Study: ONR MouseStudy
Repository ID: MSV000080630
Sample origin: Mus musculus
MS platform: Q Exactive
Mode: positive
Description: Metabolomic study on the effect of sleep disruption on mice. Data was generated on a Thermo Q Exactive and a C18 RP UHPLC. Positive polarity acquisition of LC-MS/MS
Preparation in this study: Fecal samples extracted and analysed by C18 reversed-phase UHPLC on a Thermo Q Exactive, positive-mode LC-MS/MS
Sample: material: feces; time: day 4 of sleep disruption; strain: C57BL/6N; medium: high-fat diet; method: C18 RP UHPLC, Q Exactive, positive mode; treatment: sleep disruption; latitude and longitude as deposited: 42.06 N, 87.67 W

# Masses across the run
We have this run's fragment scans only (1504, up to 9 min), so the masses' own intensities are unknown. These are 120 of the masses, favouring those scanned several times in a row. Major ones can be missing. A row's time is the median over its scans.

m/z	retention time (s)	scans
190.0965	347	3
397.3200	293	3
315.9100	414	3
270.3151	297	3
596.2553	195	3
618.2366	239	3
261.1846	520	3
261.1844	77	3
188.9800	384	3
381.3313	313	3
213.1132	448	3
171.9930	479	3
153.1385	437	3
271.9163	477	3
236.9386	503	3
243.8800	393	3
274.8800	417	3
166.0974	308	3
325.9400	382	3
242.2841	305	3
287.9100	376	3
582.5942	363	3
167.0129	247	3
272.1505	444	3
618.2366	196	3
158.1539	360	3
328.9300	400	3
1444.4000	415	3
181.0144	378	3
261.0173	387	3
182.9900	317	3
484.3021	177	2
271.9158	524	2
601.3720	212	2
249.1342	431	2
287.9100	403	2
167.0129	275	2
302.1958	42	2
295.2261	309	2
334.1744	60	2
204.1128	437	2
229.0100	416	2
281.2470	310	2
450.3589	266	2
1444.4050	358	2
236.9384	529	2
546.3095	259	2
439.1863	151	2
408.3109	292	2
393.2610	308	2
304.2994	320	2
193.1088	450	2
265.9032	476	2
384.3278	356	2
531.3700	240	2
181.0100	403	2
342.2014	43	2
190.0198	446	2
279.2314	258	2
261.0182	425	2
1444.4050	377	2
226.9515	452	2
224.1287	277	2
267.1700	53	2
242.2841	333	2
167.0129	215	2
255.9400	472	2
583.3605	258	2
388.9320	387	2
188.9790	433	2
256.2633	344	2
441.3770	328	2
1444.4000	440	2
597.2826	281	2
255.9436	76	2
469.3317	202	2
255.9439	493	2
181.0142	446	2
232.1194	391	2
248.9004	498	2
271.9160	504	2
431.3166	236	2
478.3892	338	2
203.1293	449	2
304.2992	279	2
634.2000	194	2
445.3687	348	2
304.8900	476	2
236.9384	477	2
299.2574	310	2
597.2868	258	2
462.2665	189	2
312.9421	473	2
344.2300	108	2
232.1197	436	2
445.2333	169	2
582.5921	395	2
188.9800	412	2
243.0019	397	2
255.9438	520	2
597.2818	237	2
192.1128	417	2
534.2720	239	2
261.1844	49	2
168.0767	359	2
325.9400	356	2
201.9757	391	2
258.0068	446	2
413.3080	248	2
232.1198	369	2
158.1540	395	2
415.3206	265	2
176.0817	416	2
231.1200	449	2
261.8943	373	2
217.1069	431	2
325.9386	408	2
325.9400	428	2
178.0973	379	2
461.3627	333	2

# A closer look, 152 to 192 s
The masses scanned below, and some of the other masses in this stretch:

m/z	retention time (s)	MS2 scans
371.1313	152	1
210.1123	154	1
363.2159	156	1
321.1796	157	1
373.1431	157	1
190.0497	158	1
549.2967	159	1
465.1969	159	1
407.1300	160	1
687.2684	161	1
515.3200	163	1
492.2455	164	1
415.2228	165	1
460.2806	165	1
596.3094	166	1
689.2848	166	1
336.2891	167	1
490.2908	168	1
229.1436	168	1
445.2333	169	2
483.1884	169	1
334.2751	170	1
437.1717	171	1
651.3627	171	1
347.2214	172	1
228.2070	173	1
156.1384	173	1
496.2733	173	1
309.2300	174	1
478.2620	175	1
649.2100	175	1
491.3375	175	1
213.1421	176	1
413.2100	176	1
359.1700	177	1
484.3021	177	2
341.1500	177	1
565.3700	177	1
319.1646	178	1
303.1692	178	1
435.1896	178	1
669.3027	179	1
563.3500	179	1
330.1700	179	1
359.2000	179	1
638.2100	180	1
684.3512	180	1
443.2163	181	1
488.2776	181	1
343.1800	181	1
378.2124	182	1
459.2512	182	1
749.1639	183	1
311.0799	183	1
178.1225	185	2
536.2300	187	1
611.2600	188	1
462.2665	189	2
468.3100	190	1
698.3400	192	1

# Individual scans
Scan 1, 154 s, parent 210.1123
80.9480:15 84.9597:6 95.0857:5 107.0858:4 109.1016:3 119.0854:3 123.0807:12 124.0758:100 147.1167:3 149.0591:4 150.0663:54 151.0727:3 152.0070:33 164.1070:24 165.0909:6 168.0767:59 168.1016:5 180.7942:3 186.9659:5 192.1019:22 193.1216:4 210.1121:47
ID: Ion formula C11H16NO3+; adduct and structure open.

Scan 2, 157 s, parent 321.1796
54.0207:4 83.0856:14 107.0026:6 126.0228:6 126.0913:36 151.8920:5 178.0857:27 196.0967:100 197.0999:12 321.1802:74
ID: Formula candidates: C17H25N2O4+, score 0.19. Low-mass fragments fit 83.0856 C6H11+.

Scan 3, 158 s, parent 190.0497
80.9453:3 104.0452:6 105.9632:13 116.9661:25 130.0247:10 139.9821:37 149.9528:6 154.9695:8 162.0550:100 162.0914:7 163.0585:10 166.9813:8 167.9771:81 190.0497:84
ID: Tentatively Kynurenic acid, O=C(O)c1cc(=O)c2ccccc2[nH]1 or a related isomer (C10H7NO3, [M+H]+).

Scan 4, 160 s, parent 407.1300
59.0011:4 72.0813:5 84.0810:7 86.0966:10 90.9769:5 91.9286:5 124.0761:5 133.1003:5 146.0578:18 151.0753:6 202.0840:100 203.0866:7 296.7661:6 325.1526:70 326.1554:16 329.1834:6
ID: Formula candidates: C16H27N2O6S2+, score 0.09. Low-mass fragments fit 124.0761 C7H10NO+, 86.0966 C5H12N+, 84.0810 C5H10N+, 72.0813 C4H10N+.

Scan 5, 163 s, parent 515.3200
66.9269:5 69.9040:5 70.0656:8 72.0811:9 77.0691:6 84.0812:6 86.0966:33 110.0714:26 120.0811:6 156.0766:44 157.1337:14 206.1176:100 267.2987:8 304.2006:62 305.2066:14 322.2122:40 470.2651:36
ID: Precursor loses C2H7N to 470.2651. Low-mass fragments fit 156.0766 C6H10N3O2+, 120.0811 C8H10N+, 86.0966 C5H12N+, 84.0812 C5H10N+, 72.0811 C4H10N+, 70.0656 C4H8N+.

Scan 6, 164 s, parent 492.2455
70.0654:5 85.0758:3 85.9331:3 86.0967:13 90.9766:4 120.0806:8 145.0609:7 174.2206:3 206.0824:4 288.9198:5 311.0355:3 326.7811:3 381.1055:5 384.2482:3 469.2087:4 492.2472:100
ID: Ion formula probably C23H34N5O7+. The call may need more than this one scan.
Peak formulas, by exact mass: 492.2472 C23H34N5O7+ (precursor) | 206.0824 C11H12NO3+ | 145.0609 C5H9N2O3+ | 120.0806 C8H10N+ | 86.0967 C5H12N+ | 85.0758 C4H9N2+ | 70.0654 C4H8N+
Ranked candidates for C23H33N5O7 [M+H]+: 12% CC(C)C(NC(=O)CN)C(=O)N1CC(O)CC1C(=O)NCC(=O)NC(Cc1ccccc1)C(=O)O (in silico) | 88% not listed

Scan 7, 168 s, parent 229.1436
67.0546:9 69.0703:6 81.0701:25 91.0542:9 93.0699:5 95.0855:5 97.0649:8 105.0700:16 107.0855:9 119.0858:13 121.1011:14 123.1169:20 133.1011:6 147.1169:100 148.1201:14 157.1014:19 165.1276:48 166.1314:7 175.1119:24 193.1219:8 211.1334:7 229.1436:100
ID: Probably FA 12:2;O2, C12H20O4, as [M+H]+.
Peak formulas, by exact mass: 229.1436 C12H21O4+ (precursor) | 211.1334 C12H19O3+ (H2O lost) | 193.1219 C12H17O2+ (2 H2O lost) | 175.1119 C12H15O+ (3 H2O lost) | 165.1276 C11H17O+ (CH2O2 + H2O lost) | 157.1014 C12H13+ | 147.1169 C11H15+ | 133.1011 C10H13+ | 123.1169 C9H15+ (C3H6O4 lost) | 121.1011 C9H13+ (C3H8O4 lost) | 119.0858 C9H11+ | 107.0855 C8H11+ (C4H10O4 lost) | 105.0700 C8H9+ | 97.0649 C6H9O+ (C6H12O3 lost) | 95.0855 C7H11+ (C5H10O4 lost) | 93.0699 C7H9+ (C5H12O4 lost) | 91.0542 C7H7+ | 81.0701 C6H9+ (C6H12O4 lost) | 69.0703 C5H9+ (C7H12O4 lost) | 67.0546 C5H7+ (C7H14O4 lost)

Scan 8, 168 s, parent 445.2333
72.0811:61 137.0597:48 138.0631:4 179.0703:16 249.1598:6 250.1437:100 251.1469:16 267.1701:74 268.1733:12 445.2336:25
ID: Tentatively JBIR-94, COc1cc(CCC(=O)NCCCCNC(=O)CCc2ccc(O)c(OC)c2)ccc1O (C24H32N2O6, [M+H]+).
Peak formulas, by exact mass: 445.2336 C24H33N2O6+ (precursor) | 267.1701 C14H23N2O3+ (C10H10O3 lost) | 250.1437 C14H20NO3+ (C10H13NO3 lost) | 249.1598 C14H21N2O2+ (C10H12O4 lost) | 179.0703 C10H11O3+ | 137.0597 C8H9O2+ | 72.0811 C4H10N+
Ranked candidates for C24H32N2O6 [M+H]+: 70% JBIR-94, COc1cc(CCC(=O)NCCCCNC(=O)CCc2ccc(O)c(OC)c2)ccc1O | 30% not listed

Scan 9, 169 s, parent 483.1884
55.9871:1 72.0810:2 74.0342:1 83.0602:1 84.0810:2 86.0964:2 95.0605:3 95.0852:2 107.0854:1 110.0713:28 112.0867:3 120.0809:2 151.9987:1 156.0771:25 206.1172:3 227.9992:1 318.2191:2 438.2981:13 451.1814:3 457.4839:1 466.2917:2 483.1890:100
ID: Appears at about the same time as scan 8, and together they fit one molecule, C24H32N2O6, as [M+H]+ there and [M+K]+ here. From this scan alone: Low-mass fragments fit 120.0809 C8H10N+, 112.0867 C5H10N3+, 95.0852 C7H11+, 95.0605 C5H7N2+, 86.0964 C5H12N+, 84.0810 C5H10N+, 72.0810 C4H10N+.

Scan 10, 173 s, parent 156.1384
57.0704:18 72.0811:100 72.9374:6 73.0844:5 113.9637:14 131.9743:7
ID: Ion C9H18NO+, likely [M+H]+ of C9H17NO; structure open.
Peak formulas, by exact mass: 72.0811 C4H10N+ (C5H8O lost) | 57.0704 C4H9+ (C5H9NO lost)

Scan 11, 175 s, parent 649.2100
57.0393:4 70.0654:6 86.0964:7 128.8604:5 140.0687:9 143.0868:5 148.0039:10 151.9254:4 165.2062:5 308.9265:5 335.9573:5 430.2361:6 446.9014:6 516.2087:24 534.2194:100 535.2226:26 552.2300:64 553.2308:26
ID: Low-mass fragments fit 86.0964 C5H12N+, 70.0654 C4H8N+.

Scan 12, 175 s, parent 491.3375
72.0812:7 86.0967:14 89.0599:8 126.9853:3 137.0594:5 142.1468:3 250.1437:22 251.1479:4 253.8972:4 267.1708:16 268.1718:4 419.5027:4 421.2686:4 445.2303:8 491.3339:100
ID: Low-mass fragments fit 89.0599 C4H9O2+, 86.0967 C5H12N+, 72.0812 C4H10N+.

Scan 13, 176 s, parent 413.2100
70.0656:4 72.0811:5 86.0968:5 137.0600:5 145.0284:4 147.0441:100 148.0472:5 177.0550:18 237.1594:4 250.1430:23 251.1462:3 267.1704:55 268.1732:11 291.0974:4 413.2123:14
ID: Formula candidates: C20H33N2O5S+, score 0.23. Low-mass fragments fit 86.0968 C5H12N+.

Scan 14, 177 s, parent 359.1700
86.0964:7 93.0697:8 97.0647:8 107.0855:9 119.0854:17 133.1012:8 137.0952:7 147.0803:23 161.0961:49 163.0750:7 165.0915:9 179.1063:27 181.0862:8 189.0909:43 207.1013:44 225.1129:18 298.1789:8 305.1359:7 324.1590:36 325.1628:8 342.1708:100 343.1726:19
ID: Ion C17H27O8+, likely [M+H]+ of C17H26O8; structure open.
Peak formulas, by exact mass: 324.1590 C17H24O6+• | 225.1129 C12H17O4+ (C5H10O4 lost) | 207.1013 C12H15O3+ (C5H12O5 lost) | 189.0909 C12H13O2+ | 181.0862 C10H13O3+ (C7H14O5 lost) | 179.1063 C11H15O2+ (C6H12O6 lost) | 165.0915 C10H13O2+ (C7H14O6 lost) | 163.0750 C10H11O2+ (C7H16O6 lost) | 161.0961 C11H13O+ (C6H14O7 lost) | 147.0803 C10H11O+ | 137.0952 C9H13O+ | 133.1012 C10H13+ | 119.0854 C9H11+ | 107.0855 C8H11+ | 97.0647 C6H9O+ | 93.0697 C7H9+

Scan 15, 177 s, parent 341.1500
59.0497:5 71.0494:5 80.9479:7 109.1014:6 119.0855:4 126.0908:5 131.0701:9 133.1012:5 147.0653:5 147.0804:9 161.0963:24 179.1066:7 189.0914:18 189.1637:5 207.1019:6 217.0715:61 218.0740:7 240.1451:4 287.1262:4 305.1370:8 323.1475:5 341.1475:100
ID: Low-mass fragments fit 133.1012 C10H13+, 119.0855 C9H11+, 109.1014 C8H13+, 59.0497 C3H7O+.

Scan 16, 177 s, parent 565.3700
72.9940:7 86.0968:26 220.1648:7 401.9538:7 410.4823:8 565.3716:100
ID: Ion formula probably C28H49N6O6+. This ion alone may not settle the call.
Peak formulas, by exact mass: 565.3716 C28H49N6O6+ (precursor) | 220.1648 C9H22N3O3+ | 86.0968 C5H12N+

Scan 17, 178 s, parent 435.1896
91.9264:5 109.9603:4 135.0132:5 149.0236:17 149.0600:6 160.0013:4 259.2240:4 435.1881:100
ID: Ion formula probably C23H28N2NaO5+.
Peak formulas, by exact mass: 435.1881 C23H28N2NaO5+ (precursor) | 149.0600 C9H9O2+ | 149.0236 C8H5O3+
Ranked candidates for C23H28N2O5 [M+Na]+: 9% CCOc1ccccc1C(=O)NC(C(=O)OCC(=O)Nc1ccc(C)cc1)C(C)C | 3% CCOc1ccccc1C(=O)NC(C(=O)N(C)Cc1ccc2c(c1)OCO2)C(C)C | 88% not listed

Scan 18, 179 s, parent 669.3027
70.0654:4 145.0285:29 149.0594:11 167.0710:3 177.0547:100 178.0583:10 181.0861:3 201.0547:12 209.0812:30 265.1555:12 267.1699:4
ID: Ion formula probably C35H45N2O11+.
Peak formulas, by exact mass: 267.1699 C14H23N2O3+ | 265.1555 C14H21N2O3+ | 209.0812 C11H13O4+ | 201.0547 C12H9O3+ | 177.0547 C10H9O3+ | 149.0594 C9H9O2+ | 145.0285 C9H5O2+ | 70.0654 C4H8N+

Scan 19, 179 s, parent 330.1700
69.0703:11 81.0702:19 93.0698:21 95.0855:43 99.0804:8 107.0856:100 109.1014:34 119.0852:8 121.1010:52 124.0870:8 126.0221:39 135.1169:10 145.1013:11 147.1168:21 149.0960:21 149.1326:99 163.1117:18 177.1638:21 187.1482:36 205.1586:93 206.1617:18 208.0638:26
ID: Low-mass fragments fit 149.1326 C11H17+, 147.1168 C11H15+, 145.1013 C11H13+, 135.1169 C10H15+, 121.1010 C9H13+, 119.0852 C9H11+, 109.1014 C8H13+, 107.0856 C8H11+, 95.0855 C7H11+, 93.0698 C7H9+, 81.0702 C6H9+, 69.0703 C5H9+.

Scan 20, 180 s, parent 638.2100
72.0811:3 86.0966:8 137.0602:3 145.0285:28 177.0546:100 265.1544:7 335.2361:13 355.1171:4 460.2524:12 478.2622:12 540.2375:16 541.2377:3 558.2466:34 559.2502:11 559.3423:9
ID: Precursor loses HPO3 to 558.2466. Low-mass fragments fit 86.0966 C5H12N+.

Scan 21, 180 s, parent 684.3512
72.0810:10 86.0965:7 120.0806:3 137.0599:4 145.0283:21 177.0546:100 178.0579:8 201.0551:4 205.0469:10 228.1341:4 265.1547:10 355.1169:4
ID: Low-mass fragments fit 86.0965 C5H12N+, 72.0810 C4H10N+.

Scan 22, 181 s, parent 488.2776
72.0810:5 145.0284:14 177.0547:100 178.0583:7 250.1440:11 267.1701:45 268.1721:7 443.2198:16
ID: Precursor loses C2H7N to 443.2198. Low-mass fragments fit 72.0810 C4H10N+.

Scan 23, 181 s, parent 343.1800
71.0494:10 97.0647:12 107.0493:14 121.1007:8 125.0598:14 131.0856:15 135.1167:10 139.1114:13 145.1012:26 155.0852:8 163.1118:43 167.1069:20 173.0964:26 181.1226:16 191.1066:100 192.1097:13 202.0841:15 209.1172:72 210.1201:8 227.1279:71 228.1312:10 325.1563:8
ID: Formula candidates: C15H27N4O3S+, score 0.14. Low-mass fragments fit 155.0852 C12H11+, 145.1012 C11H13+, 135.1167 C10H15+, 131.0856 C10H11+, 121.1007 C9H13+.

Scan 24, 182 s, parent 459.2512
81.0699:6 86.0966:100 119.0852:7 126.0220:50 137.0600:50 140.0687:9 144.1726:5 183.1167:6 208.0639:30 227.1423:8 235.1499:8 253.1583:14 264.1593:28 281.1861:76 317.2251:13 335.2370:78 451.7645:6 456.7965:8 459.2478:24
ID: Low-mass fragments fit 119.0852 C9H11+, 86.0966 C5H12N+, 81.0699 C6H9+.

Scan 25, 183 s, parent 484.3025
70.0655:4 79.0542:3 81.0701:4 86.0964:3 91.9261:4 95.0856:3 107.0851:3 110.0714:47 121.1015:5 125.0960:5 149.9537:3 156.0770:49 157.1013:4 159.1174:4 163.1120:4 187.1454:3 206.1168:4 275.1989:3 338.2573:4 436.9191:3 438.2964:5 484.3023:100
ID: Ion formula probably C24H42N3O7+.
Peak formulas, by exact mass: 484.3023 C24H42N3O7+ (precursor) | 438.2964 C23H40N3O5+ (CH2O2 lost) | 206.1168 C12H16NO2+ | 187.1454 C9H19N2O2+ | 163.1120 C11H15O+ | 159.1174 C12H15+ | 157.1013 C12H13+ | 156.0770 C6H10N3O2+ | 125.0960 C8H13O+ | 121.1015 C9H13+ | 110.0714 C5H8N3+ | 107.0851 C8H11+ | 95.0856 C7H11+ | 86.0964 C5H12N+ | 81.0701 C6H9+ | 79.0542 C6H7+ | 70.0655 C4H8N+

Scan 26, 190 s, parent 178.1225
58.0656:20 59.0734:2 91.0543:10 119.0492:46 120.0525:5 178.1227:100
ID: Ion formula C11H16NO+; adduct and structure open.
Peak formulas, by exact mass: 178.1227 C11H16NO+ (precursor) | 119.0492 C8H7O+ (C3H9N lost) | 91.0543 C7H7+ (C4H9NO lost) | 58.0656 C3H8N+ (C8H8O lost)
Ranked candidates for C11H16NO [M]+: 18% (3-formylphenyl)methyl-trimethylazanium, C[N+](C)(C)Cc1cccc(C=O)c1 | 18% (2-formylphenyl)methyl-trimethylazanium, C[N+](C)(C)Cc1ccccc1C=O | 16% trimethyl(phenacyl)azanium, C[N+](C)(C)CC(=O)c1ccccc1 | 4% (4-formylphenyl)methyl-trimethylazanium, C[N+](C)(C)Cc1ccc(C=O)cc1 | 44% not listed

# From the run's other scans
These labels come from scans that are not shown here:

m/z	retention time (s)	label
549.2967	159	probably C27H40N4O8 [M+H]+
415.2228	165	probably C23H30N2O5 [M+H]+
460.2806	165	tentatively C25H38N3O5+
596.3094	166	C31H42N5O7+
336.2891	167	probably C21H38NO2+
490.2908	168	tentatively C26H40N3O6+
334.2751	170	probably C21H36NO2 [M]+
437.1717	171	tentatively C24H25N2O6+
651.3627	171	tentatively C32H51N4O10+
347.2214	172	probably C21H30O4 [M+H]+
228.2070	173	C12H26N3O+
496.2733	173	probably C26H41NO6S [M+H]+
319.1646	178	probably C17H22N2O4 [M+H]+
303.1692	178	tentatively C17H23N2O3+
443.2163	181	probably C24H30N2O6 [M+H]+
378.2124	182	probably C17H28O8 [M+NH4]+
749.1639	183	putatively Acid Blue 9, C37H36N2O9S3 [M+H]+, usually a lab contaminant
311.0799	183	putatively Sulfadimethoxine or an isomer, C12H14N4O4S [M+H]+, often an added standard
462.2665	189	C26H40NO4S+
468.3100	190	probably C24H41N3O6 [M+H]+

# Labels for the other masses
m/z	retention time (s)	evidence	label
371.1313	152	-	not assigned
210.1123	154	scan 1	probably C11H16NO3+
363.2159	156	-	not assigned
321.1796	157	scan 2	not assigned
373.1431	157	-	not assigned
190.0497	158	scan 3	tentatively Kynurenic acid or an isomer, C10H7NO3 [M+H]+
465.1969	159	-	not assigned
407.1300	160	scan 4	not assigned
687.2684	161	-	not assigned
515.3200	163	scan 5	not assigned
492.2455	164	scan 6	tentatively C23H34N5O7+
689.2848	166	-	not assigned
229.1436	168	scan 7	likely FA 12:2;O2, C12H20O4 [M+H]+
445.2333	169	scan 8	tentatively JBIR-94, C24H32N2O6 [M+H]+
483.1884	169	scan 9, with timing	probably [M+K]+ of the molecule that gives 445.2333 (tentatively JBIR-94)
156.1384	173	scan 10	probably C9H17NO [M+H]+
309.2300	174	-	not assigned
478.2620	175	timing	probably [M+H-H2O]+ of the molecule that gives 496.2733 (C26H41NO6S)
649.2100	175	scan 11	not assigned
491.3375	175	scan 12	not assigned
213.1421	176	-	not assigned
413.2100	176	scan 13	not assigned
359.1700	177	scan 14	probably C17H26O8 [M+H]+
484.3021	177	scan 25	tentatively C24H42N3O7+
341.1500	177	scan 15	not assigned
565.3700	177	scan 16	tentatively C28H49N6O6+
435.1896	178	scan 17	tentatively C23H28N2NaO5+
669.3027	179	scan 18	tentatively C35H45N2O11+
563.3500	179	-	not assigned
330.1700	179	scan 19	not assigned
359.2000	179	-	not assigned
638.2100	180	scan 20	not assigned
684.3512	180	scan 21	not assigned
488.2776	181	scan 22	not assigned
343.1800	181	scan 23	not assigned
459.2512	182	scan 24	not assigned
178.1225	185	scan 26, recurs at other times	C11H16NO+ (perhaps background, or a peak's tail)
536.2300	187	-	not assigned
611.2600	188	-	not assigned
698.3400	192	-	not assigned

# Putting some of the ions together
- At 169 s, 2 masses probably come from one molecule, tentatively JBIR-94 (C24H32N2O6): 445.2333 [M+H]+ and 483.1884 [M+K]+.
- At 173 s, 2 masses probably come from one molecule, C26H41NO6S: 496.2733 [M+H]+ and 478.2620 [M+H-H2O]+.